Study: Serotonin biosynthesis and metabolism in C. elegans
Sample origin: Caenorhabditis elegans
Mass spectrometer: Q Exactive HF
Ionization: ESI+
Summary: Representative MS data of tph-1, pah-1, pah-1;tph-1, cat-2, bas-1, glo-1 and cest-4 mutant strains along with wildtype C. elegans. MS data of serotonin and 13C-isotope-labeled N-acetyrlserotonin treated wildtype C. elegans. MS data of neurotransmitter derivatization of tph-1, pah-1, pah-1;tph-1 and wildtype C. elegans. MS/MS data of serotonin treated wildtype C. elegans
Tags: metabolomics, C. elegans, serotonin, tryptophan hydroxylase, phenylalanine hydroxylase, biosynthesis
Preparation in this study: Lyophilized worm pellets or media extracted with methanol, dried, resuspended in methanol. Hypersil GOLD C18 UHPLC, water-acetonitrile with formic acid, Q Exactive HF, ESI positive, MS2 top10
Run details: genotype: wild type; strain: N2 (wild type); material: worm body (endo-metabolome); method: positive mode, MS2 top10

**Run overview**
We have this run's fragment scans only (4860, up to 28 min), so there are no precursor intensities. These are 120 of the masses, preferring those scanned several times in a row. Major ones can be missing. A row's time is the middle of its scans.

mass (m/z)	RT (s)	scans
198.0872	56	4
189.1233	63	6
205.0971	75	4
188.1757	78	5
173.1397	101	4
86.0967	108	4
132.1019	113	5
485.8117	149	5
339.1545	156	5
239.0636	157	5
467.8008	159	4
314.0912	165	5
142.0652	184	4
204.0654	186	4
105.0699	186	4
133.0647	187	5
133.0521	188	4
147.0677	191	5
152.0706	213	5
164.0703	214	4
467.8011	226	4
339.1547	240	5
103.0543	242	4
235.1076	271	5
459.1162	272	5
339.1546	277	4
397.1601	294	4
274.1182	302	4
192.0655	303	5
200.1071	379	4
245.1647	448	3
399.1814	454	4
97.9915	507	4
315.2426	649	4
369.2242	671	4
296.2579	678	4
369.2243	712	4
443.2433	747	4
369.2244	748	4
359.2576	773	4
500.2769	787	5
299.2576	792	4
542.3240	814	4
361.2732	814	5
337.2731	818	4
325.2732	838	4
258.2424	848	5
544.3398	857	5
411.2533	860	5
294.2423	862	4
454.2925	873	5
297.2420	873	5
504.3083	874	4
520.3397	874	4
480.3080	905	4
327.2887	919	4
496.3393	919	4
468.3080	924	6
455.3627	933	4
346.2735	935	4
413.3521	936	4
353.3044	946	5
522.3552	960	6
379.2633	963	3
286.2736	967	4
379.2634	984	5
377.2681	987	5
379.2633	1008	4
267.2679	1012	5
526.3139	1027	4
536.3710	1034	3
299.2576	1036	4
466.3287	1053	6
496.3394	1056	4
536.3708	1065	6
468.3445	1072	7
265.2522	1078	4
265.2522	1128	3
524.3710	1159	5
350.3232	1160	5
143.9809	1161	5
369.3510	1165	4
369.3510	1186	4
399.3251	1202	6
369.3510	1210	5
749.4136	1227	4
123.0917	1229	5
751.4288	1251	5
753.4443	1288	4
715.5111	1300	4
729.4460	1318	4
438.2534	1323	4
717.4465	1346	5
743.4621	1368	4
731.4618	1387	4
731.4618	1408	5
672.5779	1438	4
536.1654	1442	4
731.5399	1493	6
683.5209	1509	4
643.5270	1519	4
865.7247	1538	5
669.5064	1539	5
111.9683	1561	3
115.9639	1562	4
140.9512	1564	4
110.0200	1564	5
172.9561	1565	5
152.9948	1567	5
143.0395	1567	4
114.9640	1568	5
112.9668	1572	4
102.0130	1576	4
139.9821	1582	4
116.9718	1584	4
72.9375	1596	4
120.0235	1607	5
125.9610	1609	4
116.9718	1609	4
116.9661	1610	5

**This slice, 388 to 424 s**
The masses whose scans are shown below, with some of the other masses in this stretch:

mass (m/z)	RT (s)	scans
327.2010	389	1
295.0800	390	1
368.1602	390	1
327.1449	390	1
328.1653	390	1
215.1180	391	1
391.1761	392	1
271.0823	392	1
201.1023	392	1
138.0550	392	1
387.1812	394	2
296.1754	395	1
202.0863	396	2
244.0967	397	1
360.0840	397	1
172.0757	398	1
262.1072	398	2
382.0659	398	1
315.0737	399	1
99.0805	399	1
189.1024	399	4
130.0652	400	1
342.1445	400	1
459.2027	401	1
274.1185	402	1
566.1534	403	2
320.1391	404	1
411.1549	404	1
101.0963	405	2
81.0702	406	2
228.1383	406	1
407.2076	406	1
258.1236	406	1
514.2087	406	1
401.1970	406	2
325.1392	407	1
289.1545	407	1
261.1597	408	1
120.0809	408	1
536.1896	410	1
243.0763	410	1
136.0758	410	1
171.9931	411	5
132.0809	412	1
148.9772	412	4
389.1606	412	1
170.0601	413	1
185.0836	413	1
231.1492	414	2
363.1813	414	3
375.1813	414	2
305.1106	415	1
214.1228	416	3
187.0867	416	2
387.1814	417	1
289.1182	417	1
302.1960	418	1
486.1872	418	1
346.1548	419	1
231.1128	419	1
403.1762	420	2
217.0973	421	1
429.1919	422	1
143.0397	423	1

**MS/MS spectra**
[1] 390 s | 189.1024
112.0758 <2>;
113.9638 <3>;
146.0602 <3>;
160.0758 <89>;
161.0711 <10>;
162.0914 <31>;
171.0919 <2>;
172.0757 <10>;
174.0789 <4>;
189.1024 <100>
Ion formula C11H13N2O+; adduct and structure open.

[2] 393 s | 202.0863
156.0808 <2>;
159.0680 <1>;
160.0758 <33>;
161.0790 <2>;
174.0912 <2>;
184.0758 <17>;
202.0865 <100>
Precursor ion composition C12H12NO2+; no structure assigned.

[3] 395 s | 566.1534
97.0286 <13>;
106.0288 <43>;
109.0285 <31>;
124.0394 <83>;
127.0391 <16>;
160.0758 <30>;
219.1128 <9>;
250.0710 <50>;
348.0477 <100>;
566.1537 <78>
Fragments with one fitting formula: 127.0391 C6H7O3+, 124.0394 C6H6NO2+, 109.0285 C6H5O2+, 97.0286 C5H5O2+.

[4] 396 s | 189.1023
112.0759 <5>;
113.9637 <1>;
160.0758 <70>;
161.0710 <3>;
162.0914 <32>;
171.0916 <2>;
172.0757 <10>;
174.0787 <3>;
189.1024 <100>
Ion formula C11H13N2O+; adduct and structure open.

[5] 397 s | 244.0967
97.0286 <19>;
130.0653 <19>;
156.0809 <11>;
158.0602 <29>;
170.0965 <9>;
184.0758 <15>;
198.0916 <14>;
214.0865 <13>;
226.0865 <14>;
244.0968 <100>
Level 4: C14H14NO3+.

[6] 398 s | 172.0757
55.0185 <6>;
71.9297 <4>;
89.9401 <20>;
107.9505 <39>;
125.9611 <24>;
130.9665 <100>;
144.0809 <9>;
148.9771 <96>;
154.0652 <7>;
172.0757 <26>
Ion formula C11H10NO+; adduct and structure open. Another ion of the same compound would help confirm this. Much of the strong signal is not assigned to this ion.

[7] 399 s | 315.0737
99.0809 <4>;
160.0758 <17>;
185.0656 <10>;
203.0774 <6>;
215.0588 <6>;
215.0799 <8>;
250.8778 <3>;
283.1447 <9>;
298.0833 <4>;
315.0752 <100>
Fragments with one fitting formula: 99.0809 C6H11O+.

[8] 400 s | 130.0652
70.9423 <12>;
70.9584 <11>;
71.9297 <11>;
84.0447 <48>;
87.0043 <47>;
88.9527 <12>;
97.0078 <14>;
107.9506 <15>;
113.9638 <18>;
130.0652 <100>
Best ion formula, uncertain: C9H8N+. May be an in-source fragment. Much of the strong signal is not assigned to this ion.

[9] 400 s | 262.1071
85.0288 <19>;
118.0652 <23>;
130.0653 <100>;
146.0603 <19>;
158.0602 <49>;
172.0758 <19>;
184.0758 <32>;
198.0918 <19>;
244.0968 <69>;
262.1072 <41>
Level 4: C14H16NO4+.

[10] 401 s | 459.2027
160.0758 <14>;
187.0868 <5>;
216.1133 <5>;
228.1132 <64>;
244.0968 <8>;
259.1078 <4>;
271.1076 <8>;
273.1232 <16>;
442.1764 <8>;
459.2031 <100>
Likely formula C26H26N4O4 ([M+H]+, ion C26H27N4O4+).

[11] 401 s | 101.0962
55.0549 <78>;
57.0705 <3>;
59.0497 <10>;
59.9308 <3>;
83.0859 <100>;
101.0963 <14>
Likely formula C6H12O ([M+H]+, ion C6H13O+).

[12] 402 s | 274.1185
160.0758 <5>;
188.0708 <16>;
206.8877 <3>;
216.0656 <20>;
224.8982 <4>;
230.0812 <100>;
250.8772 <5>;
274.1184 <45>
Best ion formula, uncertain: C14H16N3O3+.

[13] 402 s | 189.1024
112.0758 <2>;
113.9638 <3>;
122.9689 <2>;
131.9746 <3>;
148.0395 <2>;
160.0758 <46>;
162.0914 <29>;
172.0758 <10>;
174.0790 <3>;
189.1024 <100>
Ion formula C11H13N2O+; adduct and structure open. May be an in-source fragment.

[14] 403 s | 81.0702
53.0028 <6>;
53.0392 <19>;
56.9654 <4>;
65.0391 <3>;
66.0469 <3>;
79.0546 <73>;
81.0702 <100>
Ion formula C6H9+; adduct and structure open.

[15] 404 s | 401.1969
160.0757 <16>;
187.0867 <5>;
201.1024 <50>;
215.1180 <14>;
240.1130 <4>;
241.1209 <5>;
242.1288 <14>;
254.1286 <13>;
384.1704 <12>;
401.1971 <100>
Ion formula C24H25N4O2+; adduct and structure open.

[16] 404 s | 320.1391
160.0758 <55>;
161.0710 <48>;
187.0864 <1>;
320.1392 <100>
Likely formula C19H17N3O2 ([M+H]+, ion C19H18N3O2+).
Chance of each structure for C19H17N3O2 [M+H]+:
48% CN1c2ccccc2C(=O)N2CCc3c([nH]c4ccc(O)cc34)C21
4% Cn1nc(C(=O)N2CCc3ccccc3C2)c2ccccc2c1=O
48% none of these

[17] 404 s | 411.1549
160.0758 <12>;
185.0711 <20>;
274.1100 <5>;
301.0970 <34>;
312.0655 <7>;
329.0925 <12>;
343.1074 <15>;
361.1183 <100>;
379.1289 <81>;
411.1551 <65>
Formula C22H22N2O6 ([M+H]+), rings plus double bonds: 13. No structure assigned.

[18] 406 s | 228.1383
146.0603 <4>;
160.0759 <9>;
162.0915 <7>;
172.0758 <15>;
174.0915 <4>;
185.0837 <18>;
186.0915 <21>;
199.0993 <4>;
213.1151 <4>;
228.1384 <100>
Ion formula C15H18NO+; adduct and structure open.

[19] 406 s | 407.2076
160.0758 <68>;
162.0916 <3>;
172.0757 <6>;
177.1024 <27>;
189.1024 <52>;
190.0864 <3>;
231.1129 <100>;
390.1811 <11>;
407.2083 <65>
Likely formula C23H26N4O3 ([M+H]+, ion C23H27N4O3+).

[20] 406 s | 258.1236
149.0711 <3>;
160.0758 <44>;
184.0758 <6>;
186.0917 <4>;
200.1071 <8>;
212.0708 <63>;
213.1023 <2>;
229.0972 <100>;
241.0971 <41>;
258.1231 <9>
Likely formula C14H15N3O2 ([M+H]+, ion C14H16N3O2+).

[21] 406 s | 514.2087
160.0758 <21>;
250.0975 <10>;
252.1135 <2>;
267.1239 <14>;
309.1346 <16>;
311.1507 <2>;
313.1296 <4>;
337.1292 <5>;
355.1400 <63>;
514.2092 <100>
No confident match or formula.

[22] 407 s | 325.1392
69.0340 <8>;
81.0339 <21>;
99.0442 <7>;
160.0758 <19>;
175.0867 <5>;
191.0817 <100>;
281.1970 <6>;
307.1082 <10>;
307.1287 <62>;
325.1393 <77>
[M+H]+ of C15H20N2O6, probably Quinoxalinedione + 2Methyl +, Cc1cc2[nH]c(=O)c(=O)n(CC(O)C(O)C(O)CO)c2cc1C. Likely class: Diazanaphthalenes.
Chance of each structure for C15H20N2O6 [M+H]+:
82% Quinoxalinedione + 2Methyl +, Cc1cc2[nH]c(=O)c(=O)n(CC(O)C(O)C(O)CO)c2cc1C
18% none of these

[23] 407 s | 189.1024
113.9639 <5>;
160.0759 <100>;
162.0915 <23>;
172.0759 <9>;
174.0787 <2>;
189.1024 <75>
Ion formula C11H13N2O+; adduct and structure open.

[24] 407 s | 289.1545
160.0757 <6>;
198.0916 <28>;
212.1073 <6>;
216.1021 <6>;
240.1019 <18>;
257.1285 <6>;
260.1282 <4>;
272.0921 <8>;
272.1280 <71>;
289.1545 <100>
Likely formula C16H20N2O3 ([M+H]+, ion C16H21N2O3+).
Chance of each structure for C16H20N2O3 [M+H]+:
18% N-[2-(5-hydroxy-1H-indol-3-yl)ethyl]-5-oxohexanamide, CC(=O)CCCC(=O)NCCc1c[nH]c2ccc(O)cc12
82% none of these

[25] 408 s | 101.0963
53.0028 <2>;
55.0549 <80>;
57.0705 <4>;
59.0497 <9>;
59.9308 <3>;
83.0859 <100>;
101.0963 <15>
Likely formula C6H12O ([M+H]+, ion C6H13O+).

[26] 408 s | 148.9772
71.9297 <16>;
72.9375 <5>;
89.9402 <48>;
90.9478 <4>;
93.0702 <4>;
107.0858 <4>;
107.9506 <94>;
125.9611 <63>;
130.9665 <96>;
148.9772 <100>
Likely inorganic or metal-containing ion.

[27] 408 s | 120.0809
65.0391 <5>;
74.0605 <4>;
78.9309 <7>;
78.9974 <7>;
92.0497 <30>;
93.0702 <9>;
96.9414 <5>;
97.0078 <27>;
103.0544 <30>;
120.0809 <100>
Ion formula C8H10N+; adduct and structure open.

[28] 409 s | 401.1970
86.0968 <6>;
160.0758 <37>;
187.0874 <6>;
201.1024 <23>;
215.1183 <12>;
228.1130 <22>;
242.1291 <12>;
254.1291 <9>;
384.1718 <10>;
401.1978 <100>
Ion formula C24H25N4O2+; adduct and structure open.

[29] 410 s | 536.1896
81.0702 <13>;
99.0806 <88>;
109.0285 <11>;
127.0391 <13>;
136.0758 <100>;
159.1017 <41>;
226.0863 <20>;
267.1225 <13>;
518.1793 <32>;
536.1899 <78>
Candidate ion formulas, none certain: C27H31NNaO9+, score 0.52. The first would be C27H31NO9 as [M+Na]+. Precursor loses H2O to 518.1793. Fragments with one fitting formula: 159.1017 C8H15O3+, 136.0758 C8H10NO+, 127.0391 C6H7O3+, 99.0806 C6H11O+, 81.0702 C6H9+. Possible markers: 136.0758 (tyrosine immonium).

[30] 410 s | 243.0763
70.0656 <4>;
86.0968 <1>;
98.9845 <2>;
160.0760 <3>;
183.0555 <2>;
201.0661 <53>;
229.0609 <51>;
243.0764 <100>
Likely formula C13H10N2O3 ([M+H]+, ion C13H11N2O3+).
Chance of each structure for C13H10N2O3 [M+H]+:
7% methyl 4-oxo-1,5-dihydropyrido[3,2-b]indole-2-carboxylate, COC(=O)c1cc(=O)c2[nH]c3ccccc3c2[nH]1
6% Begonanline, COC(=O)c1nccc2c1[nH]c1ccc(O)cc12
5% methyl 5-oxo-2,9-dihydropyrido[3,4-b]indole-3-carboxylate, COC(=O)c1cc2c(c[nH]1)[nH]c1cccc(=O)c12
4% 4-hydroxy-1-methoxycarbonyl-beta-carboline, COC(=O)c1ncc(O)c2c1[nH]c1ccccc12
4% methyl 6-hydroxy-9H-pyrido[3,4-b]indole-3-carboxylate, COC(=O)c1cc2c(cn1)[nH]c1ccc(O)cc12
74% none of these

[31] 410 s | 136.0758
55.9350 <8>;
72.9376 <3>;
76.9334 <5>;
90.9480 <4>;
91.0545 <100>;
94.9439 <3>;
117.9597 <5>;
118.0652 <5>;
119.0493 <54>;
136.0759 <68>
Ion formula C8H10NO+; adduct and structure open.

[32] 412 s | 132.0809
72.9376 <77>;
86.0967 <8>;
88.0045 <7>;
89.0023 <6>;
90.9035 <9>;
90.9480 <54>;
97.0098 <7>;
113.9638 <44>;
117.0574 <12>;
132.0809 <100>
Best ion formula, uncertain: C9H10N+. Much of the strong signal is not assigned to this ion.

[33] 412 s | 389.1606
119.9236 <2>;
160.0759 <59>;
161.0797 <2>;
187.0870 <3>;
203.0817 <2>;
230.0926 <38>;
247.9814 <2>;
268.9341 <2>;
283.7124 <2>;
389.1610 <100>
Likely formula C22H20N4O3 ([M+H]+, ion C22H21N4O3+).
Chance of each structure for C22H20N4O3 [M+H]+:
23% Cn1c(=O)c(C2CC(=O)Nc3cc(N4CCNC4=O)ccc32)cc2ccccc21
4% C=CC(=O)Nc1ccc2c(c1)C(=O)N1CCc3c([nH]c4ccc(O)cc34)C1N2C
3% Cc1nonc1CC(=O)N1CCC2(C(=O)Nc3ccccc32)C1c1ccccc1
70% none of these

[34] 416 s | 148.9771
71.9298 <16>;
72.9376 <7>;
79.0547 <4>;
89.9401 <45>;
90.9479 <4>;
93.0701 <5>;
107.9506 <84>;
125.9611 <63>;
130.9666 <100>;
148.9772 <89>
Likely inorganic or metal-containing ion.

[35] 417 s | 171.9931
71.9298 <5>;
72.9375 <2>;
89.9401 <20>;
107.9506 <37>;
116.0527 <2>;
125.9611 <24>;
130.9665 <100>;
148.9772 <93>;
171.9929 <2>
Likely inorganic or metal-containing ion.

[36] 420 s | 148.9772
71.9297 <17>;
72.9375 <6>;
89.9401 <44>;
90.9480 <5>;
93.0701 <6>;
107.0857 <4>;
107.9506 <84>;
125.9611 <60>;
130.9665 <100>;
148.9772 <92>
Likely inorganic or metal-containing ion.

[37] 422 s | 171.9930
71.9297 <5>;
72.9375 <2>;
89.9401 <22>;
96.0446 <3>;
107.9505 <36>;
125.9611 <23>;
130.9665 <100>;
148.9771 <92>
Likely inorganic or metal-containing ion.

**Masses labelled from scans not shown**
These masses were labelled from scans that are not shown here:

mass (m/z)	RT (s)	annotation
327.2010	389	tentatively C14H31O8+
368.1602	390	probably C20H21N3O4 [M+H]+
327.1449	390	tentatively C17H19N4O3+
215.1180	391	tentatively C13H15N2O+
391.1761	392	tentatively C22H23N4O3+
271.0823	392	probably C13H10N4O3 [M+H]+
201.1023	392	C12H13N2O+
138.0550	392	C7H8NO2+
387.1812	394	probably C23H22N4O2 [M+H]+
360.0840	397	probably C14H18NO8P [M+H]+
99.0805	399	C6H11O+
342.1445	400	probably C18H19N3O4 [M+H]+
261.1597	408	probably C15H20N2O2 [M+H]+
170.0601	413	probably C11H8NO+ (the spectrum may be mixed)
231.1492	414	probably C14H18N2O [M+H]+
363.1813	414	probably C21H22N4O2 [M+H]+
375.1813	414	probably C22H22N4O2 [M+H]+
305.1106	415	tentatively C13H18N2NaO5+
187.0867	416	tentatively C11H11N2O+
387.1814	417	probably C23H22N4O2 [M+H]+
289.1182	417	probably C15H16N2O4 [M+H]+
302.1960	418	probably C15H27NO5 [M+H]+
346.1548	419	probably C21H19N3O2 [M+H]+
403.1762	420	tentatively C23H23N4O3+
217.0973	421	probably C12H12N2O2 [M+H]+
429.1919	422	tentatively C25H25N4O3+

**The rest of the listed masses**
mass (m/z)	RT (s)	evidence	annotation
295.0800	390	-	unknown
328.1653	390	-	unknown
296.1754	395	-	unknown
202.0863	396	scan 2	C12H12NO2+
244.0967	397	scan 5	C14H14NO3+
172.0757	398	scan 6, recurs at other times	probably C11H10NO+ (the spectrum may be mixed) (perhaps background, or a peak's tail)
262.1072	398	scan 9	C14H16NO4+
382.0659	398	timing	probably [M+Na]+ of the molecule that gives 360.0840 (C14H18NO8P)
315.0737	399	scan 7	unknown
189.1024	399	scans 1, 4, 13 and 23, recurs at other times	C11H13N2O+ (perhaps background, or a peak's tail)
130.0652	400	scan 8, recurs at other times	tentatively C9H8N+ (the spectrum may be mixed) (perhaps background, or a peak's tail)
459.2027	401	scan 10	probably C26H26N4O4 [M+H]+
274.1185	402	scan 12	tentatively C14H16N3O3+
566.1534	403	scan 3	unknown
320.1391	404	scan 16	probably C19H17N3O2 [M+H]+
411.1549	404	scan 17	probably C22H22N2O6 [M+H]+
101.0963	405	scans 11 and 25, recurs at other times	probably C6H12O [M+H]+ (perhaps background, or a peak's tail)
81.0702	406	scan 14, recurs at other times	probably C6H9+ (perhaps background, or a peak's tail)
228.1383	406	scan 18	C15H18NO+
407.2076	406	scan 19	probably C23H26N4O3 [M+H]+
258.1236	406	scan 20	probably C14H15N3O2 [M+H]+
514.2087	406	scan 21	unknown
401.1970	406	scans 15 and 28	C24H25N4O2+
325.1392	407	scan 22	likely Quinoxalinedione + 2Methyl +, C15H20N2O6 [M+H]+
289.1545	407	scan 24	probably C16H20N2O3 [M+H]+
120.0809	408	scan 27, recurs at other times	C8H10N+ (perhaps background, or a peak's tail)
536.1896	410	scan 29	unknown
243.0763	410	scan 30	probably C13H10N2O3 [M+H]+
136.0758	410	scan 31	C8H10NO+
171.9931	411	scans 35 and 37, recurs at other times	probably an inorganic or metal-containing ion (perhaps background, or a peak's tail)
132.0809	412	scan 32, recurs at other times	tentatively C9H10N+ (the spectrum may be mixed) (perhaps background, or a peak's tail)
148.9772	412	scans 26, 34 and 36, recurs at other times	probably an inorganic or metal-containing ion (perhaps background, or a peak's tail)
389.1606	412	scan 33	probably C22H20N4O3 [M+H]+
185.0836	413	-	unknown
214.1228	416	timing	probably [M+H-NH3]+ of the molecule that gives 231.1492 (C14H18N2O)
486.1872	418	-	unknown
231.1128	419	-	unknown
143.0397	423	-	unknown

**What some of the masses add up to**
- At 397 s, 2 masses probably come from one molecule, C14H18NO8P: 360.0840 [M+H]+ and 382.0659 [M+Na]+.
- At 414 s, 2 masses probably come from one molecule, C14H18N2O: 231.1492 [M+H]+ and 214.1228 [M+H-NH3]+.